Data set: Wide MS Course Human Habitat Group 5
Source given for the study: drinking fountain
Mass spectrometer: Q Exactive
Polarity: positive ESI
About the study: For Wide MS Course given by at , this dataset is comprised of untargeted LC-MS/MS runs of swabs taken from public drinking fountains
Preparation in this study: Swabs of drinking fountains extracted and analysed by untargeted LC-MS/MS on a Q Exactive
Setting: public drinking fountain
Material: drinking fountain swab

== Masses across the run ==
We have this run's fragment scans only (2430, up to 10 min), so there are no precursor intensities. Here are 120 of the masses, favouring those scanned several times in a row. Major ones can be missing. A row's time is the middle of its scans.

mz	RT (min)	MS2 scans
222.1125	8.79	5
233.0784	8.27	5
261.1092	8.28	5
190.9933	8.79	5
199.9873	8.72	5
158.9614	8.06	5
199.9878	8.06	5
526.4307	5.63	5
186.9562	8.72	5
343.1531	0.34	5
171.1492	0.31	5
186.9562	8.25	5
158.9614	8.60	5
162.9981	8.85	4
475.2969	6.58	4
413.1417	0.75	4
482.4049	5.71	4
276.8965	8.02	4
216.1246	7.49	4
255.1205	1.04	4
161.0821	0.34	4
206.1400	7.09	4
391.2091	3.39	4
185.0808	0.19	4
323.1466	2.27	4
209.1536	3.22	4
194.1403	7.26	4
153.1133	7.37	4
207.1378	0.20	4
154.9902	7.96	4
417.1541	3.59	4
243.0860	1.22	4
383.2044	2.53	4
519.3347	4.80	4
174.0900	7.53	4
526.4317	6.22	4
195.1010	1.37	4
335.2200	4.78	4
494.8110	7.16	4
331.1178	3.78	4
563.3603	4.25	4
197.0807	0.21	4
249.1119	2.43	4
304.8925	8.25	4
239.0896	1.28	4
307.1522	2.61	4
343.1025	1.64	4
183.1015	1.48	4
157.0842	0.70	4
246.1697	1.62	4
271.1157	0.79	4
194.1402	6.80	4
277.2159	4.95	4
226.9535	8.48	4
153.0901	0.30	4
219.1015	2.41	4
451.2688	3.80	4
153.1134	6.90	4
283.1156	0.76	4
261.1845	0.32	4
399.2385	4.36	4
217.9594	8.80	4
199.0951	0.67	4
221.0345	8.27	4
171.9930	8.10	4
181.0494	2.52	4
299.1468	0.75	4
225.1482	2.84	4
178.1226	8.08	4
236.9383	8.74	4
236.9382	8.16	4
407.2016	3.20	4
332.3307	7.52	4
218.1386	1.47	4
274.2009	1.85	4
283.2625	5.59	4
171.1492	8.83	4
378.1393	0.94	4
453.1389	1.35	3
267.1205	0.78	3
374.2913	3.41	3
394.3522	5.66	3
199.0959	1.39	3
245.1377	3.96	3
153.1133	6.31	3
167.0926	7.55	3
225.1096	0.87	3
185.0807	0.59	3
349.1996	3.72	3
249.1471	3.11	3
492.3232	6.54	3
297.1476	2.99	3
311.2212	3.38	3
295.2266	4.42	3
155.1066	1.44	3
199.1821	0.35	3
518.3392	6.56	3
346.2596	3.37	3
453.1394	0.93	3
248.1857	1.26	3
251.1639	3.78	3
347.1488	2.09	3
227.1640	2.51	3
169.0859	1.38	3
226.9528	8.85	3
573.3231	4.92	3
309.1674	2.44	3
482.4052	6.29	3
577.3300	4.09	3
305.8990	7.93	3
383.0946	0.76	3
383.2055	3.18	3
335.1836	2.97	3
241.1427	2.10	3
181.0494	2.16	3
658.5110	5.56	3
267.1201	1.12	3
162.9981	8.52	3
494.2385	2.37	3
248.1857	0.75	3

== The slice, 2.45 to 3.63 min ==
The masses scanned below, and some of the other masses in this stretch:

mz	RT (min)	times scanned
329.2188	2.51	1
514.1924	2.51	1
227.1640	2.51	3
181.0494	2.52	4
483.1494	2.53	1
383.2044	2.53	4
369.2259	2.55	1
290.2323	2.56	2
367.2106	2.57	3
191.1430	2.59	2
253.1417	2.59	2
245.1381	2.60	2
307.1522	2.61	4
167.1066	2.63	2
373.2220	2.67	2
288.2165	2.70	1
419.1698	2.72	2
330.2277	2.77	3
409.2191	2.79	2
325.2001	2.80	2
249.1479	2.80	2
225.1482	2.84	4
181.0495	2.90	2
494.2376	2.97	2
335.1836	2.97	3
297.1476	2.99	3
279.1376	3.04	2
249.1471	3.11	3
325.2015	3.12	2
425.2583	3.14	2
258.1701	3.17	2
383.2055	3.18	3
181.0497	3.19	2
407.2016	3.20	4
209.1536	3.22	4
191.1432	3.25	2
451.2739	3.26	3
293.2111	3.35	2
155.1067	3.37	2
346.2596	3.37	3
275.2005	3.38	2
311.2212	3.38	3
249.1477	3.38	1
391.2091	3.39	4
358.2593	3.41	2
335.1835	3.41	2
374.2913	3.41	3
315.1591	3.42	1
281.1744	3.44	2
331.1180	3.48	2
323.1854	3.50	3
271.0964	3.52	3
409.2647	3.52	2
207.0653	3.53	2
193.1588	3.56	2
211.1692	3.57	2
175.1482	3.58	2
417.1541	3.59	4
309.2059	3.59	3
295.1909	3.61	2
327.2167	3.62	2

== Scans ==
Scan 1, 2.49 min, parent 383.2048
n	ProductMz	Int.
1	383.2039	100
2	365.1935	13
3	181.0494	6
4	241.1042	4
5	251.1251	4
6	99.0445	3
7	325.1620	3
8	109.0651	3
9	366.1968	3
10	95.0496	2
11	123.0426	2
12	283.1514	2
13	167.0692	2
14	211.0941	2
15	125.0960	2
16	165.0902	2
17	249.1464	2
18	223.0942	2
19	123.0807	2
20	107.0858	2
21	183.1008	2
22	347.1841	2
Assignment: Ion C18H32NaO7+, likely [M+Na]+ of C18H32O7; structure open. Estimated probability 0.80.
Peak assignments:
383.2039 = C18H32NaO7+ (precursor)
365.1935 = C18H30NaO6+ loss of H2O
325.1620 = C15H26NaO6+ loss of C3H6O
283.1514 = C13H24NaO5+
251.1251 = C12H20NaO4+
249.1464 = C13H22NaO3+
241.1042 = C10H18NaO5+
223.0942 = C10H16NaO4+
211.0941 = C9H16NaO4+
183.1008 = C10H15O3+
181.0494 = C9H9O4+
165.0902 = C10H13O2+
123.0426 = C5H8NaO2+
109.0651 = C7H9O+
107.0858 = C8H11+
99.0445 = C5H7O2+
95.0496 = C6H7O+

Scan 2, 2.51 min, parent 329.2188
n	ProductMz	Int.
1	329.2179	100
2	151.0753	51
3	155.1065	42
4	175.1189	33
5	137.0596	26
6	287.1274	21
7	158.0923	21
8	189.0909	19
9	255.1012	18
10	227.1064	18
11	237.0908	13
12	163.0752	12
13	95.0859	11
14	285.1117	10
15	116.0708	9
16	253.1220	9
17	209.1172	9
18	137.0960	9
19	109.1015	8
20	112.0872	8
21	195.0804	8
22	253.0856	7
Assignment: Ion formula probably C15H29N4O4+. This spectrum alone may not be enough to confirm it. Estimated probability 0.56.
Peak assignments:
329.2179 = C15H29N4O4+ (precursor)
209.1172 = C12H17O3+
189.0909 = C12H13O2+
175.1189 = C6H15N4O2+
163.0752 = C10H11O2+
158.0923 = C6H12N3O2+
155.1065 = C9H15O2+
151.0753 = C9H11O2+
137.0960 = C9H13O+
137.0596 = C8H9O2+
116.0708 = C5H10NO2+
112.0872 = C5H10N3+
109.1015 = C8H13+
95.0859 = C7H11+

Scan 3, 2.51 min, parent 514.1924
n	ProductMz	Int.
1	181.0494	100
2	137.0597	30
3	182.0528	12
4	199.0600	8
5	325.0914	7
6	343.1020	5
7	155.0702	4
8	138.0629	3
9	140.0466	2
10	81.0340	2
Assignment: Tentatively COc1cc(CO)ccc1OC1OC(COC(=O)c2cc(OC)c(O)c(OC)c2)C(O)C(O)C1O or a related isomer (C23H28O12, [M+NH4]+). Estimated probability 0.58.
Peak assignments:
343.1020 = C15H19O9+
325.0914 = C15H17O8+
199.0600 = C9H11O5+
181.0494 = C9H9O4+
137.0597 = C8H9O2+

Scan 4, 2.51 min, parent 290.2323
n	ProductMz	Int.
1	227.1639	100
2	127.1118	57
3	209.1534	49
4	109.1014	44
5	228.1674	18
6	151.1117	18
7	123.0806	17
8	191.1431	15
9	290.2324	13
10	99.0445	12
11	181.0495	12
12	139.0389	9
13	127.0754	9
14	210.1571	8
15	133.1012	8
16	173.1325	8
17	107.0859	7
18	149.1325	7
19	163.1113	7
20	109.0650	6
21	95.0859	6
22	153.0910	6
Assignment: Ion C15H32NO4+, likely [M+NH4]+ of C15H28O4; structure open. Estimated probability 0.86.
Peak assignments:
290.2324 = C15H32NO4+ (precursor)
227.1639 = C13H23O3+
209.1534 = C13H21O2+
191.1431 = C13H19O+
173.1325 = C13H17+
151.1117 = C10H15O+
149.1325 = C11H17+
127.1118 = C8H15O+
127.0754 = C7H11O2+
109.1014 = C8H13+
109.0650 = C7H9O+
107.0859 = C8H11+
99.0445 = C5H7O2+
95.0859 = C7H11+

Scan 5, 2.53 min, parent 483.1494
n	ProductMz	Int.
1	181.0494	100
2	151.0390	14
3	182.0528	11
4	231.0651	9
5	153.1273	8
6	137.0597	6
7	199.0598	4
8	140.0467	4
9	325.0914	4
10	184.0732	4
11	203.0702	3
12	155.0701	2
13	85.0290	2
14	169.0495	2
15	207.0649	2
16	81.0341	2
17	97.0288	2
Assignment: Tentatively COc1cc(OC2OC(COC(=O)c3cc(OC)c(O)c(OC)c3)C(O)C(O)C2O)ccc1O or a related isomer (C22H26O12, [M+H]+). Estimated probability 0.51. Likely class: Tannins.
Peak assignments:
231.0651 = C13H11O4+
181.0494 = C9H9O4+
153.1273 = C10H17O+
151.0390 = C8H7O3+
137.0597 = C8H9O2+
Candidates for C22H26O12 [M+H]+, with the chance of each:
16% COc1cc(OC2OC(COC(=O)c3cc(OC)c(O)c(OC)c3)C(O)C(O)C2O)ccc1O
4% 4-Hydroxy-2-methoxyphenol 1-O-(6-O-syringoyl)glucoside, COc1cc(O)ccc1OC1OC(COC(=O)c2cc(OC)c(O)c(OC)c2)C(O)C(O)C1O
80% not listed

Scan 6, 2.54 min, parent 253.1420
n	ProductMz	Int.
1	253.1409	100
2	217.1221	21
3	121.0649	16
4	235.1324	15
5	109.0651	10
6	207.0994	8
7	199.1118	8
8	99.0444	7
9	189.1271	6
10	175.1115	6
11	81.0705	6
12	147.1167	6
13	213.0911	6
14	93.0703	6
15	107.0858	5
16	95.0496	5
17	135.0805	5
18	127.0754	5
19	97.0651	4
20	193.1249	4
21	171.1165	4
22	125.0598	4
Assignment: Neutral losses: H2O to 235.1324, 2 H2O to 217.1221, C2H6O to 207.0994, 3 H2O to 199.1118. Tentative formulas, best first: C14H21O4+ 0.85. Top candidate: [M+H]+ of C14H20O4. If C14H21O4+: assigned product ions: 235.1324 C14H19O3+, 217.1221 C14H17O2+, 199.1118 C14H15O+, 189.1271 C13H17O+, 175.1115 C12H15O+, 171.1165 C13H15+, 147.1167 C11H15+, 127.0754 C7H11O2+, 125.0598 C7H9O2+, 121.0649 C8H9O+, 109.0651 C7H9O+, 107.0858 C8H11+, 99.0444 C5H7O2+, 97.0651 C6H9O+, 95.0496 C6H7O+, 93.0703 C7H9+, 81.0705 C6H9+. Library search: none. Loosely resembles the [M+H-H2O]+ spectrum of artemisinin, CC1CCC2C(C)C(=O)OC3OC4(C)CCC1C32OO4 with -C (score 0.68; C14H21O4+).

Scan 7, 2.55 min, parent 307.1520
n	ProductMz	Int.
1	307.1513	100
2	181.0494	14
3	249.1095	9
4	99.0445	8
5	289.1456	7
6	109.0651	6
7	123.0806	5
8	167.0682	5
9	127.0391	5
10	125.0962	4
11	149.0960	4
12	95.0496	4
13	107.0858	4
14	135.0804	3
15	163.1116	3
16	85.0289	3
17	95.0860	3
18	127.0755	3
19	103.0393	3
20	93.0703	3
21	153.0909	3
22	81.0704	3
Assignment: Ion C15H24NaO5+, likely [M+Na]+ of C15H24O5; structure open. Estimated probability 0.81.
Peak assignments:
307.1513 = C15H24NaO5+ (precursor)
249.1095 = C12H18NaO4+ loss of C3H6O
181.0494 = C9H9O4+
167.0682 = C7H12NaO3+
163.1116 = C11H15O+
127.0755 = C7H11O2+
127.0391 = C6H7O3+
109.0651 = C7H9O+
107.0858 = C8H11+
103.0393 = C4H7O3+
99.0445 = C5H7O2+
95.0860 = C7H11+
95.0496 = C6H7O+
93.0703 = C7H9+
85.0289 = C4H5O2+
81.0704 = C6H9+

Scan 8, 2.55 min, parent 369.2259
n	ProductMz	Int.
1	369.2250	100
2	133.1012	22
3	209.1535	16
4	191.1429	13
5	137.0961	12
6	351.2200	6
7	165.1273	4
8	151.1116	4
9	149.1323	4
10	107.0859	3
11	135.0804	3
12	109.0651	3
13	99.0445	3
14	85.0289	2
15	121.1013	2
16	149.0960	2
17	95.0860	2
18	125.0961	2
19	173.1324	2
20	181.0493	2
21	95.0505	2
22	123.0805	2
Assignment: Tentative formulas, best first: C20H33O6+ 0.50. If C20H33O6+: assigned ions: 209.1535 C13H21O2+, 191.1429 C13H19O+, 181.0493 C9H9O4+, 173.1324 C13H17+, 165.1273 C11H17O+, 151.1116 C10H15O+, 149.1323 C11H17+, 137.0961 C9H13O+, 109.0651 C7H9O+, 107.0859 C8H11+, 99.0445 C5H7O2+, 95.0860 C7H11+, 85.0289 C4H5O2+. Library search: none.

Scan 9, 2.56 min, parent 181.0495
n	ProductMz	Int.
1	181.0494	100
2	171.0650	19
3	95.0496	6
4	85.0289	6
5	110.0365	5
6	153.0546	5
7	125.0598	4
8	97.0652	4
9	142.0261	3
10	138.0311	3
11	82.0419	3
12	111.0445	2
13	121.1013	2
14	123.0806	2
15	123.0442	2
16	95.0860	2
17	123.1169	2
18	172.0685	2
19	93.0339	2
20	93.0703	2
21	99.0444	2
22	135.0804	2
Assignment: The ion is C9H9O4+. Possibly formed in the source. Estimated probability 1.00.
Peak assignments:
181.0494 = C9H9O4+ (precursor)
153.0546 = C8H9O3+ loss of CO
142.0261 = C6H6O4+•
138.0311 = C7H6O3+•
125.0598 = C7H9O2+ loss of C2O2
123.0442 = C7H7O2+ loss of C2H2O2
111.0445 = C6H7O2+ loss of C3H2O2
110.0365 = C6H6O2+•
99.0444 = C5H7O2+ loss of C4H2O2
97.0652 = C6H9O+ loss of C3O3
95.0496 = C6H7O+ loss of C3H2O3
93.0703 = C7H9+ loss of C2O4
93.0339 = C6H5O+ loss of C3H4O3
85.0289 = C4H5O2+ loss of C5H4O2

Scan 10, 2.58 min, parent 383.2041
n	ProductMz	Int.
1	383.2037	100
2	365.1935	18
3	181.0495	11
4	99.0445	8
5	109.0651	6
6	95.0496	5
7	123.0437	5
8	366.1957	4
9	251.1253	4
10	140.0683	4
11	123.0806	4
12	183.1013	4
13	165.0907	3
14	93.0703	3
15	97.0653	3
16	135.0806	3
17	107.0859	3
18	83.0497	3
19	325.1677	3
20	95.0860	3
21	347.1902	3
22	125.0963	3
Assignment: Ion formula probably C18H32NaO7+. Estimated probability 0.57.
Peak assignments:
383.2037 = C18H32NaO7+ (precursor)
365.1935 = C18H30NaO6+ loss of H2O
251.1253 = C12H20NaO4+
183.1013 = C10H15O3+
181.0495 = C9H9O4+
165.0907 = C10H13O2+
123.0437 = C7H7O2+
109.0651 = C7H9O+
107.0859 = C8H11+
99.0445 = C5H7O2+
97.0653 = C6H9O+
95.0860 = C7H11+
95.0496 = C6H7O+
93.0703 = C7H9+
83.0497 = C5H7O+

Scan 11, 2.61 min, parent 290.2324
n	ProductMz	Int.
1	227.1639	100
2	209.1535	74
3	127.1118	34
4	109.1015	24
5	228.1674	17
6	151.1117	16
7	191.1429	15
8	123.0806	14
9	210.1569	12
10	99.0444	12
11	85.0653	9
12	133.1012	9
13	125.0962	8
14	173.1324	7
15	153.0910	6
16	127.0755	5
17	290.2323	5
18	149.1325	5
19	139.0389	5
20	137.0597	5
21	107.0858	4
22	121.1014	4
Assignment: Ion C15H32NO4+, likely [M+NH4]+ of C15H28O4; structure open. Estimated probability 0.86.
Peak assignments:
290.2323 = C15H32NO4+ (precursor)
227.1639 = C13H23O3+
209.1535 = C13H21O2+
191.1429 = C13H19O+
173.1324 = C13H17+
151.1117 = C10H15O+
149.1325 = C11H17+
137.0597 = C8H9O2+
127.1118 = C8H15O+
127.0755 = C7H11O2+
109.1015 = C8H13+
107.0858 = C8H11+
99.0444 = C5H7O2+
85.0653 = C5H9O+

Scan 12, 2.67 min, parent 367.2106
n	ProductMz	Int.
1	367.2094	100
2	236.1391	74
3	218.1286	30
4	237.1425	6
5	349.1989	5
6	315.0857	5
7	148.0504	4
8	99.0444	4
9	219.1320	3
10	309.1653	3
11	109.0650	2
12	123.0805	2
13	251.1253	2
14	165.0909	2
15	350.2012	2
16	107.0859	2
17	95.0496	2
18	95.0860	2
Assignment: Tentatively delta14-9-PhytoF, CCC(O)C=CC(O)C1CC(O)C(CCCCCCCC(=O)O)O1 or a related isomer (C18H32O6, [M+Na]+). A better scan would help confirm this. Estimated probability 0.50.
Peak assignments:
367.2094 = C18H32NaO6+ (precursor)
349.1989 = C18H30NaO5+ loss of H2O
99.0444 = C5H7O2+
Candidates for C18H32O6 [M+Na]+, with the chance of each:
12% delta14-9-PhytoF, CCC(O)C=CC(O)C1CC(O)C(CCCCCCCC(=O)O)O1
5% delta10-13-PhytoF, CCC1OC(C(O)C=CC(O)CCCCCCCC(=O)O)CC1O
5% delta14-10-PhytoF, CCC(O)C=CC1OC(C(O)CCCCCCCC(=O)O)CC1O
5% FA 18:2+4O, CCC(O)C1CC(O)C(C=CC(O)CCCCCCCC(=O)O)O1
4% CCC(O)C1CC(O)C(CC=CCC(O)CCCCCC(=O)O)O1
69% not listed

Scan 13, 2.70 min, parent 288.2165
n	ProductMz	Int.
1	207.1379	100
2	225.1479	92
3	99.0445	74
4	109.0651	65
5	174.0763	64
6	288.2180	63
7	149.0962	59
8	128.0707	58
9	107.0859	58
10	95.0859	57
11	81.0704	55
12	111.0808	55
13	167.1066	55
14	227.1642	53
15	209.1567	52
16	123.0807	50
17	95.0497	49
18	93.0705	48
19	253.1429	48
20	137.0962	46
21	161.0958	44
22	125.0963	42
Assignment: Ion formula probably C15H30NO4+. Estimated probability 0.79.
Peak assignments:
288.2180 = C15H30NO4+ (precursor)
227.1642 = C13H23O3+ loss of C2H7NO
225.1479 = C13H21O3+
207.1379 = C13H19O2+
174.0763 = C7H12NO4+
137.0962 = C9H13O+
111.0808 = C7H11O+
109.0651 = C7H9O+
107.0859 = C8H11+
99.0445 = C5H7O2+
95.0859 = C7H11+
95.0497 = C6H7O+
93.0705 = C7H9+
81.0704 = C6H9+

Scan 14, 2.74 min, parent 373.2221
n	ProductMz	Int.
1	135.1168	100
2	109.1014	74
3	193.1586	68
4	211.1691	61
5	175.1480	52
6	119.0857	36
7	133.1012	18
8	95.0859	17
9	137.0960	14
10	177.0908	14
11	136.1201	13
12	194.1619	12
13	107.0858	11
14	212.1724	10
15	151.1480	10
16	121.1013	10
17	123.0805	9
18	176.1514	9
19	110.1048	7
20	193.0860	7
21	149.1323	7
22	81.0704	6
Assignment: Ion C19H33O7+, likely [M+H]+ of C19H32O7; structure open. Estimated probability 0.98. Likely class: Fatty Acyls.
Peak assignments:
211.1691 = C13H23O2+
193.1586 = C13H21O+
193.0860 = C11H13O3+
177.0908 = C11H13O2+
175.1480 = C13H19+
151.1480 = C11H19+
149.1323 = C11H17+
137.0960 = C9H13O+
135.1168 = C10H15+
119.0857 = C9H11+
109.1014 = C8H13+
107.0858 = C8H11+
95.0859 = C7H11+
81.0704 = C6H9+
Candidates for C19H32O7 [M+H]+, with the chance of each:
12% CC1=CC(=O)CC(C)(C)C1CCC(C)OC1OC(CO)C(O)C(O)C1O
88% not listed

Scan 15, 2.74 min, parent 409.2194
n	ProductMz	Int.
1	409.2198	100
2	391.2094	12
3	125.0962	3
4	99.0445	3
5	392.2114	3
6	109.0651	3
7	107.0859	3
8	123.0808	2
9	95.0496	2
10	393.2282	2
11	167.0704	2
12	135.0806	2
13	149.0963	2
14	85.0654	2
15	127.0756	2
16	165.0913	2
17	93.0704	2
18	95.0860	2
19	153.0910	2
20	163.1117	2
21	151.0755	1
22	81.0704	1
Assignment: Ion C20H34NaO7+, likely [M+Na]+ of C20H34O7; structure open. Estimated probability 0.86.
Peak assignments:
409.2198 = C20H34NaO7+ (precursor)
391.2094 = C20H32NaO6+ loss of H2O
167.0704 = C9H11O3+
165.0913 = C10H13O2+
163.1117 = C11H15O+
151.0755 = C9H11O2+
127.0756 = C7H11O2+
109.0651 = C7H9O+
107.0859 = C8H11+
99.0445 = C5H7O2+
95.0860 = C7H11+
95.0496 = C6H7O+
93.0704 = C7H9+
85.0654 = C5H9O+
81.0704 = C6H9+

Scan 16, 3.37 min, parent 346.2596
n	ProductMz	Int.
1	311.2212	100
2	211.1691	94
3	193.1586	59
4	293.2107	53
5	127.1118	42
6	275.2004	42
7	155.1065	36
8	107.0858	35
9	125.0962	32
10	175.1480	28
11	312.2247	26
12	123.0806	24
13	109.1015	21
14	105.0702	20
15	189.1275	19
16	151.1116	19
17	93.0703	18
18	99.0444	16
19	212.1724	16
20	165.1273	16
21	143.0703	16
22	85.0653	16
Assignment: Ion C18H36NO5+, likely [M+NH4]+ of C18H32O5; structure open. Estimated probability 0.91.
Peak assignments:
311.2212 = C18H31O4+ loss of H2O + NH3
293.2107 = C18H29O3+ loss of 2 H2O + NH3
275.2004 = C18H27O2+
211.1691 = C13H23O2+
189.1275 = C13H17O+
175.1480 = C13H19+
165.1273 = C11H17O+
155.1065 = C9H15O2+
151.1116 = C10H15O+
143.0703 = C7H11O3+
127.1118 = C8H15O+
109.1015 = C8H13+
107.0858 = C8H11+
105.0702 = C8H9+
99.0444 = C5H7O2+
93.0703 = C7H9+
85.0653 = C5H9O+

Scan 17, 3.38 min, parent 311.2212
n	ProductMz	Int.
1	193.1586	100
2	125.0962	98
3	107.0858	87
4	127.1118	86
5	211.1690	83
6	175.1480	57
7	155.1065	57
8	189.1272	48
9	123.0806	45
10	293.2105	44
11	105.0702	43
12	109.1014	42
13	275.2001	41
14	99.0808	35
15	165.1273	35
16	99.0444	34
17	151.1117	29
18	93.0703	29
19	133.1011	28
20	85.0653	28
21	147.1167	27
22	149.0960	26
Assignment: The ion is C18H31O4+. Estimated probability 1.00.
Peak assignments:
293.2105 = C18H29O3+ loss of H2O
275.2001 = C18H27O2+ loss of 2 H2O
211.1690 = C13H23O2+
193.1586 = C13H21O+
175.1480 = C13H19+
165.1273 = C11H17O+
155.1065 = C9H15O2+
151.1117 = C10H15O+
147.1167 = C11H15+
127.1118 = C8H15O+
109.1014 = C8H13+
107.0858 = C8H11+
105.0702 = C8H9+
99.0808 = C6H11O+
99.0444 = C5H7O2+
93.0703 = C7H9+
85.0653 = C5H9O+

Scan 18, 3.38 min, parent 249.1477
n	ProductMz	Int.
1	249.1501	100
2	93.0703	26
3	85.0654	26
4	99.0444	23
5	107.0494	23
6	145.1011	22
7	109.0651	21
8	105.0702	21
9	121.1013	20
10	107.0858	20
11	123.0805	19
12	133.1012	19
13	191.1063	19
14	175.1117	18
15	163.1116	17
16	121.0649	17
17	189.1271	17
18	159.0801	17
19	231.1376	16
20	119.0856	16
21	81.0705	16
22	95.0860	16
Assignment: The ion is C15H21O3+. Estimated probability 0.98.
Peak assignments:
249.1501 = C15H21O3+ (precursor)
231.1376 = C15H19O2+ loss of H2O
191.1063 = C12H15O2+ loss of C3H6O
189.1271 = C13H17O+ loss of C2H4O2
175.1117 = C12H15O+ loss of C3H6O2
163.1116 = C11H15O+ loss of C4H6O2
159.0801 = C11H11O+ loss of C4H10O2
145.1011 = C11H13+
121.0649 = C8H9O+
119.0856 = C9H11+
109.0651 = C7H9O+
107.0858 = C8H11+
107.0494 = C7H7O+
105.0702 = C8H9+
99.0444 = C5H7O2+
95.0860 = C7H11+
93.0703 = C7H9+
85.0654 = C5H9O+
81.0705 = C6H9+

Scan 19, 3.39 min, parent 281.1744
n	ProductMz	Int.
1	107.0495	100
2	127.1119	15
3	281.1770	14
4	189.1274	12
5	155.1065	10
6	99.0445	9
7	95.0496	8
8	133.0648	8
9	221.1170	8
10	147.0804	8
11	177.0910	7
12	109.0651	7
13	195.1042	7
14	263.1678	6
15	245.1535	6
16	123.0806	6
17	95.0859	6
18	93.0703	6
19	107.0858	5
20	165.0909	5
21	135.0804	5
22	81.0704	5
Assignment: The ion is C16H25O4+. Estimated probability 0.99.
Peak assignments:
281.1770 = C16H25O4+ (precursor)
245.1535 = C16H21O2+ loss of 2 H2O
221.1170 = C13H17O3+ loss of C3H8O
189.1274 = C13H17O+ loss of C3H8O3
177.0910 = C11H13O2+
165.0909 = C10H13O2+
155.1065 = C9H15O2+
147.0804 = C10H11O+
133.0648 = C9H9O+
127.1119 = C8H15O+
109.0651 = C7H9O+
107.0858 = C8H11+
107.0495 = C7H7O+
99.0445 = C5H7O2+
95.0859 = C7H11+
95.0496 = C6H7O+
93.0703 = C7H9+
81.0704 = C6H9+

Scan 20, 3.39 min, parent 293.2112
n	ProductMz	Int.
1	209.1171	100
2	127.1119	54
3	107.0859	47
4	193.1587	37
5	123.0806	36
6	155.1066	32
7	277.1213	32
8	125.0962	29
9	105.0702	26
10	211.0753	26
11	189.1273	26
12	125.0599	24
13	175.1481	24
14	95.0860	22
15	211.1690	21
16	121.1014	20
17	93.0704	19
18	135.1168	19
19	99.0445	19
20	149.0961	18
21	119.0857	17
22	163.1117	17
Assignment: The ion is C18H29O3+. Estimated probability 0.99.
Peak assignments:
211.1690 = C13H23O2+ loss of C5H6O
209.1171 = C12H17O3+ loss of C6H12
193.1587 = C13H21O+
189.1273 = C13H17O+
175.1481 = C13H19+
163.1117 = C11H15O+
155.1066 = C9H15O2+
135.1168 = C10H15+
127.1119 = C8H15O+
125.0599 = C7H9O2+
119.0857 = C9H11+
107.0859 = C8H11+
105.0702 = C8H9+
99.0445 = C5H7O2+
95.0860 = C7H11+
93.0704 = C7H9+

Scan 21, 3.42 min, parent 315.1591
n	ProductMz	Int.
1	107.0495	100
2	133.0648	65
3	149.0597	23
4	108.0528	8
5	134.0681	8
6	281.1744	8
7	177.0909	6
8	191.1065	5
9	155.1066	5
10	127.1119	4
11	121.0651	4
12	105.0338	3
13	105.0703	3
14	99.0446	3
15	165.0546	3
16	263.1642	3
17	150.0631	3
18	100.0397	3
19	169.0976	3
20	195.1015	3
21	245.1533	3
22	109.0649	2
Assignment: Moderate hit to Platyphyllonol, O=C(CCc1ccc(O)cc1)CC(O)CCc1ccc(O)cc1; C19H22O4 as [M+H]+. The formula is firmer than the structure. Belongs to Diarylheptanoids.
Peak assignments:
133.0648 = C9H9O+
121.0651 = C8H9O+
107.0495 = C7H7O+
105.0703 = C8H9+

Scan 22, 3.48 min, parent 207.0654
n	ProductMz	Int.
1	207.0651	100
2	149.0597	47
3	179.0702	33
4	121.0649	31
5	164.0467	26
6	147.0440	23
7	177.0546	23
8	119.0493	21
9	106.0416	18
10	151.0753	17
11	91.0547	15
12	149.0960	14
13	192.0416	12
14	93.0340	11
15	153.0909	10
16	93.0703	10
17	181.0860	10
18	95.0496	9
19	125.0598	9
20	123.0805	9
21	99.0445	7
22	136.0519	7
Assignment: The ion is C11H11O4+. Estimated probability 1.00.
Peak assignments:
207.0651 = C11H11O4+ (precursor)
192.0416 = C10H8O4+•
179.0702 = C10H11O3+ loss of CO
177.0546 = C10H9O3+ loss of CH2O
164.0467 = C9H8O3+•
151.0753 = C9H11O2+ loss of C2O2
149.0597 = C9H9O2+ loss of C2H2O2
147.0440 = C9H7O2+ loss of C2H4O2
136.0519 = C8H8O2+•
125.0598 = C7H9O2+ loss of C4H2O2
121.0649 = C8H9O+ loss of C3H2O3
119.0493 = C8H7O+ loss of C3H4O3
106.0416 = C7H6O+•
99.0445 = C5H7O2+
95.0496 = C6H7O+
93.0703 = C7H9+
93.0340 = C6H5O+
91.0547 = C7H7+

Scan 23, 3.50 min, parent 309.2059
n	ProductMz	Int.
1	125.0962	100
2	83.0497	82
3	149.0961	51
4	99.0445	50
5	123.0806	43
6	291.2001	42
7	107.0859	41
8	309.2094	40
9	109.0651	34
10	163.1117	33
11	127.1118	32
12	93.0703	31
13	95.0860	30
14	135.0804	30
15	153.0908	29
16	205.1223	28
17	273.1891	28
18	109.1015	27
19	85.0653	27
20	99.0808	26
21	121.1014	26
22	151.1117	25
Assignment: The ion is C18H29O4+. Estimated probability 1.00.
Peak assignments:
309.2094 = C18H29O4+ (precursor)
205.1223 = C13H17O2+
163.1117 = C11H15O+
151.1117 = C10H15O+
127.1118 = C8H15O+
109.1015 = C8H13+
109.0651 = C7H9O+
107.0859 = C8H11+
99.0808 = C6H11O+
99.0445 = C5H7O2+
95.0860 = C7H11+
93.0703 = C7H9+
85.0653 = C5H9O+
83.0497 = C5H7O+

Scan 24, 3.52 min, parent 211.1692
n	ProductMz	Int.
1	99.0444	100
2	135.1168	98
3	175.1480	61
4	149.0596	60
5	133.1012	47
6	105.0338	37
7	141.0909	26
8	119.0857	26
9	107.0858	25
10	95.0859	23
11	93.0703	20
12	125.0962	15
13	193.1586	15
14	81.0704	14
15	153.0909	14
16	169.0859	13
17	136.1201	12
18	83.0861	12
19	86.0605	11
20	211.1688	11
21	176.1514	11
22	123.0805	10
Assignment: The ion is C13H23O2+. Estimated probability 1.00.
Peak assignments:
211.1688 = C13H23O2+ (precursor)
193.1586 = C13H21O+ loss of H2O
175.1480 = C13H19+ loss of 2 H2O
141.0909 = C8H13O2+ loss of C5H10
135.1168 = C10H15+ loss of C3H8O2
107.0858 = C8H11+
99.0444 = C5H7O2+
95.0859 = C7H11+
93.0703 = C7H9+
83.0861 = C6H11+
81.0704 = C6H9+

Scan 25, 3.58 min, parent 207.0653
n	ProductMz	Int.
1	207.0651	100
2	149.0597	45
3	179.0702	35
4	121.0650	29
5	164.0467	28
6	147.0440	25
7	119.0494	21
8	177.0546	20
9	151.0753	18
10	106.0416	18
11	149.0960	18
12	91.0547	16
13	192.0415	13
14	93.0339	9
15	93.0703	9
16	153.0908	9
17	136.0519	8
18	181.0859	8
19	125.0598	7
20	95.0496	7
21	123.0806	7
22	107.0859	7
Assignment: The ion is C11H11O4+. Estimated probability 1.00.
Peak assignments:
207.0651 = C11H11O4+ (precursor)
192.0415 = C10H8O4+•
179.0702 = C10H11O3+ loss of CO
177.0546 = C10H9O3+ loss of CH2O
164.0467 = C9H8O3+•
151.0753 = C9H11O2+ loss of C2O2
149.0597 = C9H9O2+ loss of C2H2O2
147.0440 = C9H7O2+ loss of C2H4O2
136.0519 = C8H8O2+•
125.0598 = C7H9O2+ loss of C4H2O2
121.0650 = C8H9O+ loss of C3H2O3
119.0494 = C8H7O+ loss of C3H4O3
107.0859 = C8H11+ loss of C3O4
106.0416 = C7H6O+•
95.0496 = C6H7O+
93.0703 = C7H9+
93.0339 = C6H5O+
91.0547 = C7H7+

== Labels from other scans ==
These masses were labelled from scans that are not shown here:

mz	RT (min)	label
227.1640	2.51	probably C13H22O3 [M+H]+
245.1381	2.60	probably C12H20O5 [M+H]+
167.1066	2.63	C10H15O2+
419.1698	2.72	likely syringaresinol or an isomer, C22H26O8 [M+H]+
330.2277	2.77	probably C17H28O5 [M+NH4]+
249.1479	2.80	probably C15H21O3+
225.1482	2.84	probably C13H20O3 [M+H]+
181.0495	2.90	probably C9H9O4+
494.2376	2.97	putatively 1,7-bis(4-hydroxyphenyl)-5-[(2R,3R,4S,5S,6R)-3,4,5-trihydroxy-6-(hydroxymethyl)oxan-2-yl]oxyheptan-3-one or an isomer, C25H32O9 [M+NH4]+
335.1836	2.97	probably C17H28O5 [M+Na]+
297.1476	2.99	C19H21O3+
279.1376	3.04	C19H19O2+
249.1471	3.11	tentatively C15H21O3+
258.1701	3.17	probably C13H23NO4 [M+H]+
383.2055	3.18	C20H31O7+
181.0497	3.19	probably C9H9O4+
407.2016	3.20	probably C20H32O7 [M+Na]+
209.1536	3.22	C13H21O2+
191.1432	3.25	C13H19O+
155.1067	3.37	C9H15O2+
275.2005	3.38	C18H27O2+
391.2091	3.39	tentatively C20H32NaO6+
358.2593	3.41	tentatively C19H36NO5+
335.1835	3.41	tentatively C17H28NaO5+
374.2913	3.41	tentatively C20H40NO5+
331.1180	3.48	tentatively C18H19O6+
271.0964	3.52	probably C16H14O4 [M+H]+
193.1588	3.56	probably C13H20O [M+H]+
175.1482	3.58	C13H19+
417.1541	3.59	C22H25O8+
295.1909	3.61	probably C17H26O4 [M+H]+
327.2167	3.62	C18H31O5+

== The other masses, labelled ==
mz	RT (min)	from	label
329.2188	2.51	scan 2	tentatively C15H29N4O4+
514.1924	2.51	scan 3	tentatively COc1cc(CO)ccc1OC1OC(COC(=O)c2cc(OC)c(O)c(OC)c2)C(O)C(O)C1O or an isomer, C23H28O12 [M+NH4]+
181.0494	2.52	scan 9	C9H9O4+
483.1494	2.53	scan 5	tentatively COc1cc(OC2OC(COC(=O)c3cc(OC)c(O)c(OC)c3)C(O)C(O)C2O)ccc1O or an isomer, C22H26O12 [M+H]+
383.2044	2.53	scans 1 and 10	probably C18H32O7 [M+Na]+
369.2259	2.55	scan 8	not assigned
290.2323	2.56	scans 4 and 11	probably C15H28O4 [M+NH4]+
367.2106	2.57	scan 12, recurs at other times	tentatively delta14-9-PhytoF or an isomer, C18H32O6 [M+Na]+ (perhaps background, or a peak's tail)
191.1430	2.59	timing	probably [M+H-2H2O]+ of the molecule that gives 227.1640 (C13H22O3)
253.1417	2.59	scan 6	not assigned
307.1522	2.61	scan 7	probably C15H24O5 [M+Na]+
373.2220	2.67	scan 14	probably C19H32O7 [M+H]+
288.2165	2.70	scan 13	tentatively C15H30NO4+
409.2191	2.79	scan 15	probably C20H34O7 [M+Na]+
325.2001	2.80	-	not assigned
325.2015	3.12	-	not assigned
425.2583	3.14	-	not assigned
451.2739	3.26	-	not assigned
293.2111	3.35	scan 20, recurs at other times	C18H29O3+ (perhaps background, or a peak's tail)
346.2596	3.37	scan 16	probably C18H32O5 [M+NH4]+
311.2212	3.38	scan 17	C18H31O4+
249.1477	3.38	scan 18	C15H21O3+
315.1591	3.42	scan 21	tentatively Platyphyllonol or an isomer, C19H22O4 [M+H]+
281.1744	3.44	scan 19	C16H25O4+
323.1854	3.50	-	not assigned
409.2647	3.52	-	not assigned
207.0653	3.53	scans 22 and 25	C11H11O4+
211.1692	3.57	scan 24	C13H23O2+
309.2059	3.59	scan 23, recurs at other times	C18H29O4+ (perhaps background, or a peak's tail)

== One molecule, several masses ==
- At 2.51 min, 2 masses probably come from one molecule, C13H22O3: 227.1640 [M+H]+ and 191.1430 [M+H-2H2O]+.